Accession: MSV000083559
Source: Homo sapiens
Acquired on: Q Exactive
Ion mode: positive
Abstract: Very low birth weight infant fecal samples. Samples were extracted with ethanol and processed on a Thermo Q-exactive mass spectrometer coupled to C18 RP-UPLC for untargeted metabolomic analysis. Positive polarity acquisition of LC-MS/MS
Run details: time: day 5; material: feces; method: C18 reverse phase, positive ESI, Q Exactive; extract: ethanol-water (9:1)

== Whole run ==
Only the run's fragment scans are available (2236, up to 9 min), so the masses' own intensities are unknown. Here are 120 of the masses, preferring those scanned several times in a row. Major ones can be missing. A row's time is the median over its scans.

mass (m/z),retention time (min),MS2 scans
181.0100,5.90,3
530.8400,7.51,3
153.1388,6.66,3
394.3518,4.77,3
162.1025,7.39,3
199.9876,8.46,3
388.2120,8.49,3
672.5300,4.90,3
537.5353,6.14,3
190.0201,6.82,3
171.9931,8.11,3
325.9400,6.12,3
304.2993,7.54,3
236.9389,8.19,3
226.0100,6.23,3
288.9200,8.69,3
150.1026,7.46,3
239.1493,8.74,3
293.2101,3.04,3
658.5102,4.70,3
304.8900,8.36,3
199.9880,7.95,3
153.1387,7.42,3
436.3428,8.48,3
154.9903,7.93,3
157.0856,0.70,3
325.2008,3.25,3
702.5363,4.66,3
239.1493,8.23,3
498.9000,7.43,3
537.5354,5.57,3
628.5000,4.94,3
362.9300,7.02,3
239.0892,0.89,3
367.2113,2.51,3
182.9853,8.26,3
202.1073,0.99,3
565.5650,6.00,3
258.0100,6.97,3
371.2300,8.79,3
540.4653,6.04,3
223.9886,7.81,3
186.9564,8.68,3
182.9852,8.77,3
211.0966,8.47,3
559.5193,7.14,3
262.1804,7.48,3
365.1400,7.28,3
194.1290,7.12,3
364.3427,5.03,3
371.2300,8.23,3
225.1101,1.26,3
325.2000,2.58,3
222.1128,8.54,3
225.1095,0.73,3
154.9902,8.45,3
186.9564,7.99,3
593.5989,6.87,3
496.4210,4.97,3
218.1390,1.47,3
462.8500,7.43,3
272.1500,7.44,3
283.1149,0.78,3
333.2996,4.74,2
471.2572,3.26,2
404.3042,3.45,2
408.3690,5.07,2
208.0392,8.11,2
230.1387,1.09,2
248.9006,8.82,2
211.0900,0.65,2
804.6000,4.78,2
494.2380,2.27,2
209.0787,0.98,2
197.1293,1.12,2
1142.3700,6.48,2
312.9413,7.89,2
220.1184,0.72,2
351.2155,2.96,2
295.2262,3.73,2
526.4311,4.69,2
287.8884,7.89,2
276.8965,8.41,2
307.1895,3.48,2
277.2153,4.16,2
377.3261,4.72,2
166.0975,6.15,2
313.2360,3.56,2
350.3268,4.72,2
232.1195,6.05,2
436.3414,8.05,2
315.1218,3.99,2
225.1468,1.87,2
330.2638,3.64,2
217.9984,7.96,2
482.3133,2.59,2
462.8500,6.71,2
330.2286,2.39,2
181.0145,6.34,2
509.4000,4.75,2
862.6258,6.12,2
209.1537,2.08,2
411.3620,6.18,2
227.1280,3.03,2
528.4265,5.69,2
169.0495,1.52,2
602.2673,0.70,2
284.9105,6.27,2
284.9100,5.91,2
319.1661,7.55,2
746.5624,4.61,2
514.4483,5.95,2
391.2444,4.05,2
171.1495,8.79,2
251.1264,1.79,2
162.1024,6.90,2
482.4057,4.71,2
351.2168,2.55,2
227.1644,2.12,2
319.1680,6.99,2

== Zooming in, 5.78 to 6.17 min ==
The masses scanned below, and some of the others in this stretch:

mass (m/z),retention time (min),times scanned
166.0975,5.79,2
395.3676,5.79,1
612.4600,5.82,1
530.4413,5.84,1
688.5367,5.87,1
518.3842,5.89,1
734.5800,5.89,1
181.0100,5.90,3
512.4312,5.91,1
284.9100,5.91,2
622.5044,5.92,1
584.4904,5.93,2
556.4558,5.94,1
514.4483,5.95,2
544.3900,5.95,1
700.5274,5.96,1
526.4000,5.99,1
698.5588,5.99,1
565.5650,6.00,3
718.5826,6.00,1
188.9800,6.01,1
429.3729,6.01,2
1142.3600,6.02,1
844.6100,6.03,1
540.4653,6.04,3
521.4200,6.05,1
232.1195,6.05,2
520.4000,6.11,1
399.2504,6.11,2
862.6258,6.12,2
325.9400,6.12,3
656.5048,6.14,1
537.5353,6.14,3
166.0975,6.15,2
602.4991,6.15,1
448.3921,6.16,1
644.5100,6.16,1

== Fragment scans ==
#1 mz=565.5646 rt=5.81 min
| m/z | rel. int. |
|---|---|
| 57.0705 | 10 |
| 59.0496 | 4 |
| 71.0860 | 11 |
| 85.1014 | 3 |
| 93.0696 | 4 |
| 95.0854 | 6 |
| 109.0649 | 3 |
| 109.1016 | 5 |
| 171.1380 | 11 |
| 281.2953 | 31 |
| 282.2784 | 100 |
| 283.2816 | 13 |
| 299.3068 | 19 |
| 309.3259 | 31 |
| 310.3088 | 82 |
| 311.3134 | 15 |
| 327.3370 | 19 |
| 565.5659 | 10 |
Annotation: Likely N-[2-(hexadecanoylamino)ethyl]octadecanamide, CCCCCCCCCCCCCCCCCC(=O)NCCNC(=O)CCCCCCCCCCCCCCC or a close isomer (C36H72N2O2, [M+H]+). Class: Fatty Acyls.
Peak assignments:
- 565.5659: precursor
- 327.3370: C20H43N2O+
- 310.3088: C20H40NO+
- 309.3259: C20H41N2+
- 299.3068: C18H39N2O+
- 282.2784: C18H36NO+
- 281.2953: C18H37N2+
- 171.1380: C10H19O2+
- 109.1016: C8H13+
- 95.0854: C7H11+
- 71.0860: C5H11+
- 59.0496: C3H7O+
- 57.0705: C4H9+

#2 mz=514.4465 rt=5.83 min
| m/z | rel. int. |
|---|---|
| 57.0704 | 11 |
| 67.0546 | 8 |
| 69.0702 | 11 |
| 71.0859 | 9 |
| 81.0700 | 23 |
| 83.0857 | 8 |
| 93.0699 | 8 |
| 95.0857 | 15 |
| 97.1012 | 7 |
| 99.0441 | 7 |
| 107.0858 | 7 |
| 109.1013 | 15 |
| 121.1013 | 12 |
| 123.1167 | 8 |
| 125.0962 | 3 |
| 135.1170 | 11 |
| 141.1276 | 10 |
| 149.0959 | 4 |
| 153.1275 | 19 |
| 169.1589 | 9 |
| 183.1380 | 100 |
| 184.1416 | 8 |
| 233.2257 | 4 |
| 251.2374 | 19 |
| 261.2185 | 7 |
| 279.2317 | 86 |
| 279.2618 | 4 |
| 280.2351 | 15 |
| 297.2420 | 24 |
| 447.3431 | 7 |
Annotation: Candidate ion formulas, none certain: C30H60NO5+ 0.74. Under C30H60NO5+: peaks explained: 297.2420 C18H33O3+, 279.2317 C18H31O2+, 251.2374 C17H31O+, 183.1380 C11H19O2+, 169.1589 C11H21O+, 153.1275 C10H17O+, 141.1276 C9H17O+, 135.1170 C10H15+, 123.1167 C9H15+, 121.1013 C9H13+, 109.1013 C8H13+, 107.0858 C8H11+, 99.0441 C5H7O2+, 97.1012 C7H13+, 95.0857 C7H11+, 93.0699 C7H9+, 83.0857 C6H11+, 81.0700 C6H9+, 71.0859 C5H11+, 69.0702 C5H9+, 67.0546 C5H7+, 57.0704 C4H9+. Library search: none.

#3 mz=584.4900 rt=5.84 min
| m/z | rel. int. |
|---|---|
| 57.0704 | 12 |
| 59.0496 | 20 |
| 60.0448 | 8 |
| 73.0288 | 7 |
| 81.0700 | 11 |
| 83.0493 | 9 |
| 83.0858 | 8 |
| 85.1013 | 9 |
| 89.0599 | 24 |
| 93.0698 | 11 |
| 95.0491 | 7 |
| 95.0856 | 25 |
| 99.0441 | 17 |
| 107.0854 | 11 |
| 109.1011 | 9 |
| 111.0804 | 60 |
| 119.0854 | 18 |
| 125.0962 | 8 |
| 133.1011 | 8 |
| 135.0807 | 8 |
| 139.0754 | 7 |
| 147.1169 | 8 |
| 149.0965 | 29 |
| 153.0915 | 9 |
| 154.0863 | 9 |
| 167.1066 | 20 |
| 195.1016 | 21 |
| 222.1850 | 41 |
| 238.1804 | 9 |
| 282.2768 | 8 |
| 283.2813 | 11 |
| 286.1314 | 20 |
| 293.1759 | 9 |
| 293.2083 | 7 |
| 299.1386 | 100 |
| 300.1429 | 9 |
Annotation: Low-mass fragments fit 149.0965 C10H13O+, 147.1169 C11H15+, 133.1011 C10H13+, 119.0854 C9H11+, 109.1011 C8H13+, 107.0854 C8H11+, 95.0856 C7H11+, 93.0698 C7H9+, 89.0599 C4H9O2+, 85.1013 C6H13+, 83.0858 C6H11+, 81.0700 C6H9+, 73.0288 C3H5O2+, 60.0448 C2H6NO+, 59.0496 C3H7O+, 57.0704 C4H9+. Possible markers: 89.0599 (polyethylene glycol unit). No confident formula. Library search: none.

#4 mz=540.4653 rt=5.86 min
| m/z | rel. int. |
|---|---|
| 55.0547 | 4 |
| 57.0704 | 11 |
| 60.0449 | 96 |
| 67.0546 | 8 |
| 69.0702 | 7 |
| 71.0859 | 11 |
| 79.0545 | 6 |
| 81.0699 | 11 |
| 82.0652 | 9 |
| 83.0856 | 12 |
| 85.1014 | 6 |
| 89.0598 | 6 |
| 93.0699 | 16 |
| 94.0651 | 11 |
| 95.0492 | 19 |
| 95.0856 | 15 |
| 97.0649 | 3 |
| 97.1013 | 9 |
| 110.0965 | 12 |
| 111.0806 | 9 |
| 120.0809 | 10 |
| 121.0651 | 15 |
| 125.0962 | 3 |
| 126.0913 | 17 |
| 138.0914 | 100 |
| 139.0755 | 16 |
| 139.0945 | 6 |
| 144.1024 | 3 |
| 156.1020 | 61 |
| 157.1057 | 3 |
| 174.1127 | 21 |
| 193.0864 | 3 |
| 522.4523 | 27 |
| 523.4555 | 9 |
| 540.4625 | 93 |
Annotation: Tentative composition C32H62NO5+. This ion alone may not settle the call.
Peak assignments:
- 540.4625: precursor
- 522.4523: C32H60NO4+ loss of H2O
- 174.1127: C8H16NO3+
- 156.1020: C8H14NO2+
- 139.0755: C8H11O2+
- 121.0651: C8H9O+
- 111.0806: C7H11O+
- 97.1013: C7H13+
- 95.0856: C7H11+
- 95.0492: C6H7O+
- 93.0699: C7H9+
- 85.1014: C6H13+
- 83.0856: C6H11+
- 81.0699: C6H9+
- 79.0545: C6H7+
- 71.0859: C5H11+
- 69.0702: C5H9+
- 67.0546: C5H7+
- 57.0704: C4H9+

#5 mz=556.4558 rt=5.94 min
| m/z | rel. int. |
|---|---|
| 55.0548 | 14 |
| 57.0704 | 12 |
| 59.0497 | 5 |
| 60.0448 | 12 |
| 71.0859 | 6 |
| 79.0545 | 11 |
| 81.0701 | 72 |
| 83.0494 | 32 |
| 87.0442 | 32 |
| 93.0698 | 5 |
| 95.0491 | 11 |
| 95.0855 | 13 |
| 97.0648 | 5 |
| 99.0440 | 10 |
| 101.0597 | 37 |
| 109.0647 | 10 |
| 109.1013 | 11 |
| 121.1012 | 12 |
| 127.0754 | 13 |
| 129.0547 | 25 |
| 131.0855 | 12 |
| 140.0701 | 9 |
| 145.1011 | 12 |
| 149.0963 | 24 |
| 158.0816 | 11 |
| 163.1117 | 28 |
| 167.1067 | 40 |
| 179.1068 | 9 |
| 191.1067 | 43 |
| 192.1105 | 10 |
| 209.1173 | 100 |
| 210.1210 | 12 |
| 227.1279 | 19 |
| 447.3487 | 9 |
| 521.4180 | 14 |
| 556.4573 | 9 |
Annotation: Ion C32H62NO6+, likely [M+NH4]+ of C32H58O6; structure open.
Peak assignments:
- 556.4573: precursor
- 521.4180: C32H57O5+ loss of H2O + NH3
- 227.1279: C12H19O4+
- 209.1173: C12H17O3+
- 191.1067: C12H15O2+
- 179.1068: C11H15O2+
- 167.1067: C10H15O2+
- 163.1117: C11H15O+
- 158.0816: C7H12NO3+
- 149.0963: C10H13O+
- 145.1011: C11H13+
- 131.0855: C10H11+
- 129.0547: C6H9O3+
- 127.0754: C7H11O2+
- 121.1012: C9H13+
- 109.1013: C8H13+
- 109.0647: C7H9O+
- 101.0597: C5H9O2+
- 99.0440: C5H7O2+
- 97.0648: C6H9O+
- 95.0855: C7H11+
- 95.0491: C6H7O+
- 93.0698: C7H9+
- 87.0442: C4H7O2+
- 83.0494: C5H7O+
- 81.0701: C6H9+
- 79.0545: C6H7+
- 71.0859: C5H11+
- 59.0497: C3H7O+
- 57.0704: C4H9+
- 55.0548: C4H7+

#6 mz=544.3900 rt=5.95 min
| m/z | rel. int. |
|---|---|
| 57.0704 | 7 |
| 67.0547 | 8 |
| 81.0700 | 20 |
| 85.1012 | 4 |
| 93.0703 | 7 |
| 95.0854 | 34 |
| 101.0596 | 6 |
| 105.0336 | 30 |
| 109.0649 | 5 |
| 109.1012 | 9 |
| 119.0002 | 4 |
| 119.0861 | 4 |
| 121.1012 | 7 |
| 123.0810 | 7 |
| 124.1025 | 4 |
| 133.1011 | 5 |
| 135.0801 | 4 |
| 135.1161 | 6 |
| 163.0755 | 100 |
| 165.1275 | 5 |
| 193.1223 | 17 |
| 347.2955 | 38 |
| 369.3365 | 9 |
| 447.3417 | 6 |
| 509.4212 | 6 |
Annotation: Low-mass fragments fit 133.1011 C10H13+, 123.0810 C8H11O+, 121.1012 C9H13+, 109.1012 C8H13+, 95.0854 C7H11+, 93.0703 C7H9+, 81.0700 C6H9+, 67.0547 C5H7+, 57.0704 C4H9+. Candidate ion formulas, none certain: C35H50N3O2+ 0.08. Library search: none.

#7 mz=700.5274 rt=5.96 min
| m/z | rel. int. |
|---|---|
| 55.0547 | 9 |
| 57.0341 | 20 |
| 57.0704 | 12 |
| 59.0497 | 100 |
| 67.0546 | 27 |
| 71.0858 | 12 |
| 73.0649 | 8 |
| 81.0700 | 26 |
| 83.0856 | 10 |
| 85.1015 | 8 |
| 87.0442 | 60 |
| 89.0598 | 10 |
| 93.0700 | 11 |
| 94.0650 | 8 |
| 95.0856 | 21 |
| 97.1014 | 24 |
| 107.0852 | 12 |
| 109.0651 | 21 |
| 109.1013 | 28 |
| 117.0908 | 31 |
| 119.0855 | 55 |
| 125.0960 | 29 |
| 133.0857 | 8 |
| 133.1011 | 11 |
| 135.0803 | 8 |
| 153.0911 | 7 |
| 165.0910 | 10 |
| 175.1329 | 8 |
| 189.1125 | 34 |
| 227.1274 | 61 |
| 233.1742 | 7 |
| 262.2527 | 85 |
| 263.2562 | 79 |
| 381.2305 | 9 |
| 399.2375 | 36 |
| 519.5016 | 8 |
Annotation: Low-mass fragments fit 133.1011 C10H13+, 119.0855 C9H11+, 109.1013 C8H13+, 107.0852 C8H11+, 97.1014 C7H13+, 95.0856 C7H11+, 94.0650 C6H8N+, 93.0700 C7H9+, 89.0598 C4H9O2+, 87.0442 C4H7O2+, 85.1015 C6H13+, 83.0856 C6H11+, 81.0700 C6H9+, 71.0858 C5H11+, 67.0546 C5H7+, 59.0497 C3H7O+, 57.0704 C4H9+, 57.0341 C3H5O+, 55.0547 C4H7+. No confident formula. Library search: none.

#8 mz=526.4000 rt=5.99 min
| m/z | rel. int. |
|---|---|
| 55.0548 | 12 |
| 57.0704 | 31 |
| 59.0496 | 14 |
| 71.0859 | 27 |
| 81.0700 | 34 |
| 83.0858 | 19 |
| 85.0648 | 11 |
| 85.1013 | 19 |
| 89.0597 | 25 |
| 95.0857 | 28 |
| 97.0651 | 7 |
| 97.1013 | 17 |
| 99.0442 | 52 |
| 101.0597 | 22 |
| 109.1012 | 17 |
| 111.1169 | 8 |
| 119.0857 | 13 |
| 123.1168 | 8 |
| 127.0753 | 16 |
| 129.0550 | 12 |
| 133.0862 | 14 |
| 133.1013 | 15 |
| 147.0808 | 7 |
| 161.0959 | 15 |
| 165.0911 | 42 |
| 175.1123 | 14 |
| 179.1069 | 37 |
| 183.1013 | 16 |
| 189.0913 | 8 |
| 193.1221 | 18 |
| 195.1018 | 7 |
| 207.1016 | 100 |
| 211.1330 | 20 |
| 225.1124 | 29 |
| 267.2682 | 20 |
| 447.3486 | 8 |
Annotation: Low-mass fragments fit 133.1013 C10H13+, 123.1168 C9H15+, 119.0857 C9H11+, 111.1169 C8H15+, 109.1012 C8H13+, 97.1013 C7H13+, 95.0857 C7H11+, 89.0597 C4H9O2+, 85.1013 C6H13+, 83.0858 C6H11+, 81.0700 C6H9+, 71.0859 C5H11+, 59.0496 C3H7O+, 57.0704 C4H9+, 55.0548 C4H7+. Possible markers: 89.0597 (polyethylene glycol unit). No confident formula. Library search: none.

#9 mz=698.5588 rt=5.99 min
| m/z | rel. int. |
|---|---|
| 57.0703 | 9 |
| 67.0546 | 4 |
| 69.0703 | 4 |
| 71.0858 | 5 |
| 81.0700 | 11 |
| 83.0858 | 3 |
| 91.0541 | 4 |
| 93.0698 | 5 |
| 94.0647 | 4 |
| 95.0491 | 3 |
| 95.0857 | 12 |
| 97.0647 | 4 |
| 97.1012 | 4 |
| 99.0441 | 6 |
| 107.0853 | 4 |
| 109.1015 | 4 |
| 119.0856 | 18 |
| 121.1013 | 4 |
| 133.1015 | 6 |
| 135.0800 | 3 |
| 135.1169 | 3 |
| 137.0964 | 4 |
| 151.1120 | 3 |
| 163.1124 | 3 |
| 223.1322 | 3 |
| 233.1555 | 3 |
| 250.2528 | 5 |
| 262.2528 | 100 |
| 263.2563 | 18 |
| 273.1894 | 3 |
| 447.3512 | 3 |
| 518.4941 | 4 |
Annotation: A weak lead: HexCer 34:2;O2, C40H75NO8, [M+H]+.
Peak assignments:
- 518.4941: C34H64NO2+ loss of C6H12O6
- 262.2528: C18H32N+
- 250.2528: C17H32N+
- 137.0964: C9H13O+
- 133.1015: C10H13+
- 119.0856: C9H11+
- 109.1015: C8H13+
- 99.0441: C5H7O2+
- 97.0647: C6H9O+
- 95.0857: C7H11+
- 93.0698: C7H9+
- 81.0700: C6H9+
- 71.0858: C5H11+
- 67.0546: C5H7+
- 57.0703: C4H9+

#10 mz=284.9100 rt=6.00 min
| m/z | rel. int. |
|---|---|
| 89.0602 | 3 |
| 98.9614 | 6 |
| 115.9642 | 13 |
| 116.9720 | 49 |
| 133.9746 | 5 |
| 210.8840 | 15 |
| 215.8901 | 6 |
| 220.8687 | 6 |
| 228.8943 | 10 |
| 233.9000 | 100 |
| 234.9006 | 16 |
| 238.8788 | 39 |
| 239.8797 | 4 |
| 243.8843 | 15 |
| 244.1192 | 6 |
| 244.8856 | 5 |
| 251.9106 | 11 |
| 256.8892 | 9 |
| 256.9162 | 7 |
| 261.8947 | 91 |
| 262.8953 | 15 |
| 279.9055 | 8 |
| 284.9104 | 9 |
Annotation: Reads as inorganic or metal-containing ion.

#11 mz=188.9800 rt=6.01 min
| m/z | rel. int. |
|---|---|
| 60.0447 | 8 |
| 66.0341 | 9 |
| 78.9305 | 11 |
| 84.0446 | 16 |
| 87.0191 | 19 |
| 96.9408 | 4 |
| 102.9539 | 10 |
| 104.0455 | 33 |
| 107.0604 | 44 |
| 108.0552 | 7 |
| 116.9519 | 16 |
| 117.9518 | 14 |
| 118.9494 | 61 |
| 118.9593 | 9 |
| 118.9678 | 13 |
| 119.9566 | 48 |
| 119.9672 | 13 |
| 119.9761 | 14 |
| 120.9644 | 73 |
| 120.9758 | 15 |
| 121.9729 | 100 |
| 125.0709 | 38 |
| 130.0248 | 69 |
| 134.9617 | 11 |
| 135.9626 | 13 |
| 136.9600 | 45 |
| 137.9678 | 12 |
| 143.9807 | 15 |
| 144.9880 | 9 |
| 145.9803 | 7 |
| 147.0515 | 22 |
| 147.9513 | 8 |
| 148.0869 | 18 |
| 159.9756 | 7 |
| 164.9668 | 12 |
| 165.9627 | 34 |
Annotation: Reads as inorganic or metal-containing ion.

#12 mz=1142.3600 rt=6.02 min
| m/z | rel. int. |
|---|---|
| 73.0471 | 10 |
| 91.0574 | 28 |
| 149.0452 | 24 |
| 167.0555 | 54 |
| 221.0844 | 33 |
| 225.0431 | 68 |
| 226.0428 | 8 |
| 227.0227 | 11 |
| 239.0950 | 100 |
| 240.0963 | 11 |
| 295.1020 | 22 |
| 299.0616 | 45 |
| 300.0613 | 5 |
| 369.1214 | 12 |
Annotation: Reads as siloxane background ion.

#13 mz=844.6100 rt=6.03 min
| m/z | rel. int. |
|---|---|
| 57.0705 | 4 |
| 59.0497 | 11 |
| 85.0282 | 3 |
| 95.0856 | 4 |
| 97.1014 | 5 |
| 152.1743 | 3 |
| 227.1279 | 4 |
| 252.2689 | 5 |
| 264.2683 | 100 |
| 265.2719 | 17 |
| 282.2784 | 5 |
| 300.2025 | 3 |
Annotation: Tentative composition C46H86NO12+. Class: Sphingolipids.
Peak assignments:
- 282.2784: C18H36NO+
- 264.2683: C18H34N+
- 252.2689: C17H34N+
- 227.1279: C12H19O4+
- 97.1014: C7H13+
- 95.0856: C7H11+
- 59.0497: C3H7O+
- 57.0705: C4H9+

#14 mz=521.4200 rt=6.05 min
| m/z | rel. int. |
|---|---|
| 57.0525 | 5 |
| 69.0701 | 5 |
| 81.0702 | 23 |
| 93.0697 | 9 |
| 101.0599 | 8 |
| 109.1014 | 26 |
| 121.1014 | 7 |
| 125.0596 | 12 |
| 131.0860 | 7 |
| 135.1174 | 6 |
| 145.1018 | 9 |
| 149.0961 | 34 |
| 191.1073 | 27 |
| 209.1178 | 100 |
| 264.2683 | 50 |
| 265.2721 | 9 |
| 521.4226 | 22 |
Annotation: Tentative composition C32H57O5+.
Peak assignments:
- 521.4226: precursor
- 209.1178: C12H17O3+
- 191.1073: C12H15O2+
- 149.0961: C10H13O+
- 145.1018: C11H13+
- 135.1174: C10H15+
- 131.0860: C10H11+
- 125.0596: C7H9O2+
- 121.1014: C9H13+
- 109.1014: C8H13+
- 101.0599: C5H9O2+
- 93.0697: C7H9+
- 81.0702: C6H9+
- 69.0701: C5H9+

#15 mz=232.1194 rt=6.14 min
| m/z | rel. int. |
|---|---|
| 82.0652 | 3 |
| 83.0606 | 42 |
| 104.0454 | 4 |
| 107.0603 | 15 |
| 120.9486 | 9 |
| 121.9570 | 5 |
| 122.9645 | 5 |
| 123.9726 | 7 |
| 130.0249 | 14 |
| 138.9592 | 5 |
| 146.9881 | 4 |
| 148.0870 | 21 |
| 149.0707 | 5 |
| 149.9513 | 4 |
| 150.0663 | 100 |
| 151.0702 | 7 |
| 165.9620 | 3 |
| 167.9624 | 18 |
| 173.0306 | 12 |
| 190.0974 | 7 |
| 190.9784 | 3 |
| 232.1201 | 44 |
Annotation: Ion C11H14N5O+, likely [M+H]+ of C11H13N5O; structure open.
Peak assignments:
- 232.1201: precursor
- 190.0974: C10H12N3O+ loss of CH2N2
- 150.0663: C7H8N3O+ loss of C4H6N2
- 149.0707: C8H9N2O+ loss of C3H5N3
- 148.0870: C8H10N3+ loss of C3H4N2O
- 107.0603: C6H7N2+ loss of C5H7N3O
- 83.0606: C4H7N2+ loss of C7H7N3O

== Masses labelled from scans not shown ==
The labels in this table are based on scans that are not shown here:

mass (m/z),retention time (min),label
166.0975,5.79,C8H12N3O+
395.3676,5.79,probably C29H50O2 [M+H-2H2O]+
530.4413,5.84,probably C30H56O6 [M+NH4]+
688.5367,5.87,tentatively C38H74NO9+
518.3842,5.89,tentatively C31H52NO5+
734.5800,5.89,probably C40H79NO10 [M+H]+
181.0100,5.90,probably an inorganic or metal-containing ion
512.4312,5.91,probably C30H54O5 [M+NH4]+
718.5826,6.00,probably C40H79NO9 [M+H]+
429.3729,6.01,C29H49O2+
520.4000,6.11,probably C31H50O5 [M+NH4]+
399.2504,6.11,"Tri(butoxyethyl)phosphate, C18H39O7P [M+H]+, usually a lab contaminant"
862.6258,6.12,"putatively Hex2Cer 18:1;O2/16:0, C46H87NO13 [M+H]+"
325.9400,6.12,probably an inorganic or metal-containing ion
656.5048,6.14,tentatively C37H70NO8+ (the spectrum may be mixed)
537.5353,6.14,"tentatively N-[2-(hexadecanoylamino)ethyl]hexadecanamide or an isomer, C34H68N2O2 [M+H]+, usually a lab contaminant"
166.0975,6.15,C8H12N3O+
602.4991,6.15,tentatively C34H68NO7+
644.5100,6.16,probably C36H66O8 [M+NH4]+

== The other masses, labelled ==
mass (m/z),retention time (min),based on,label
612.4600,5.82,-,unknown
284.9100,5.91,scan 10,probably an inorganic or metal-containing ion
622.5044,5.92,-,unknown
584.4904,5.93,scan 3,unknown
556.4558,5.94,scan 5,probably C32H58O6 [M+NH4]+
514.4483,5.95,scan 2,unknown
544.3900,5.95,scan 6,unknown
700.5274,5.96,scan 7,unknown
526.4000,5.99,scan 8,unknown
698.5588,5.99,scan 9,"tentatively HexCer 34:2;O2, C40H75NO8 [M+H]+"
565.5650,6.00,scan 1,"likely N-[2-(hexadecanoylamino)ethyl]octadecanamide or an isomer, C36H72N2O2 [M+H]+, usually a lab contaminant"
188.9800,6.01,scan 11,probably an inorganic or metal-containing ion
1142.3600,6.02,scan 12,probably a siloxane background ion
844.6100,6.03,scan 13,tentatively C46H86NO12+
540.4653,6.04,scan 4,tentatively C32H62NO5+
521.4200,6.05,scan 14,tentatively C32H57O5+
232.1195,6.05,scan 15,probably C11H13N5O [M+H]+
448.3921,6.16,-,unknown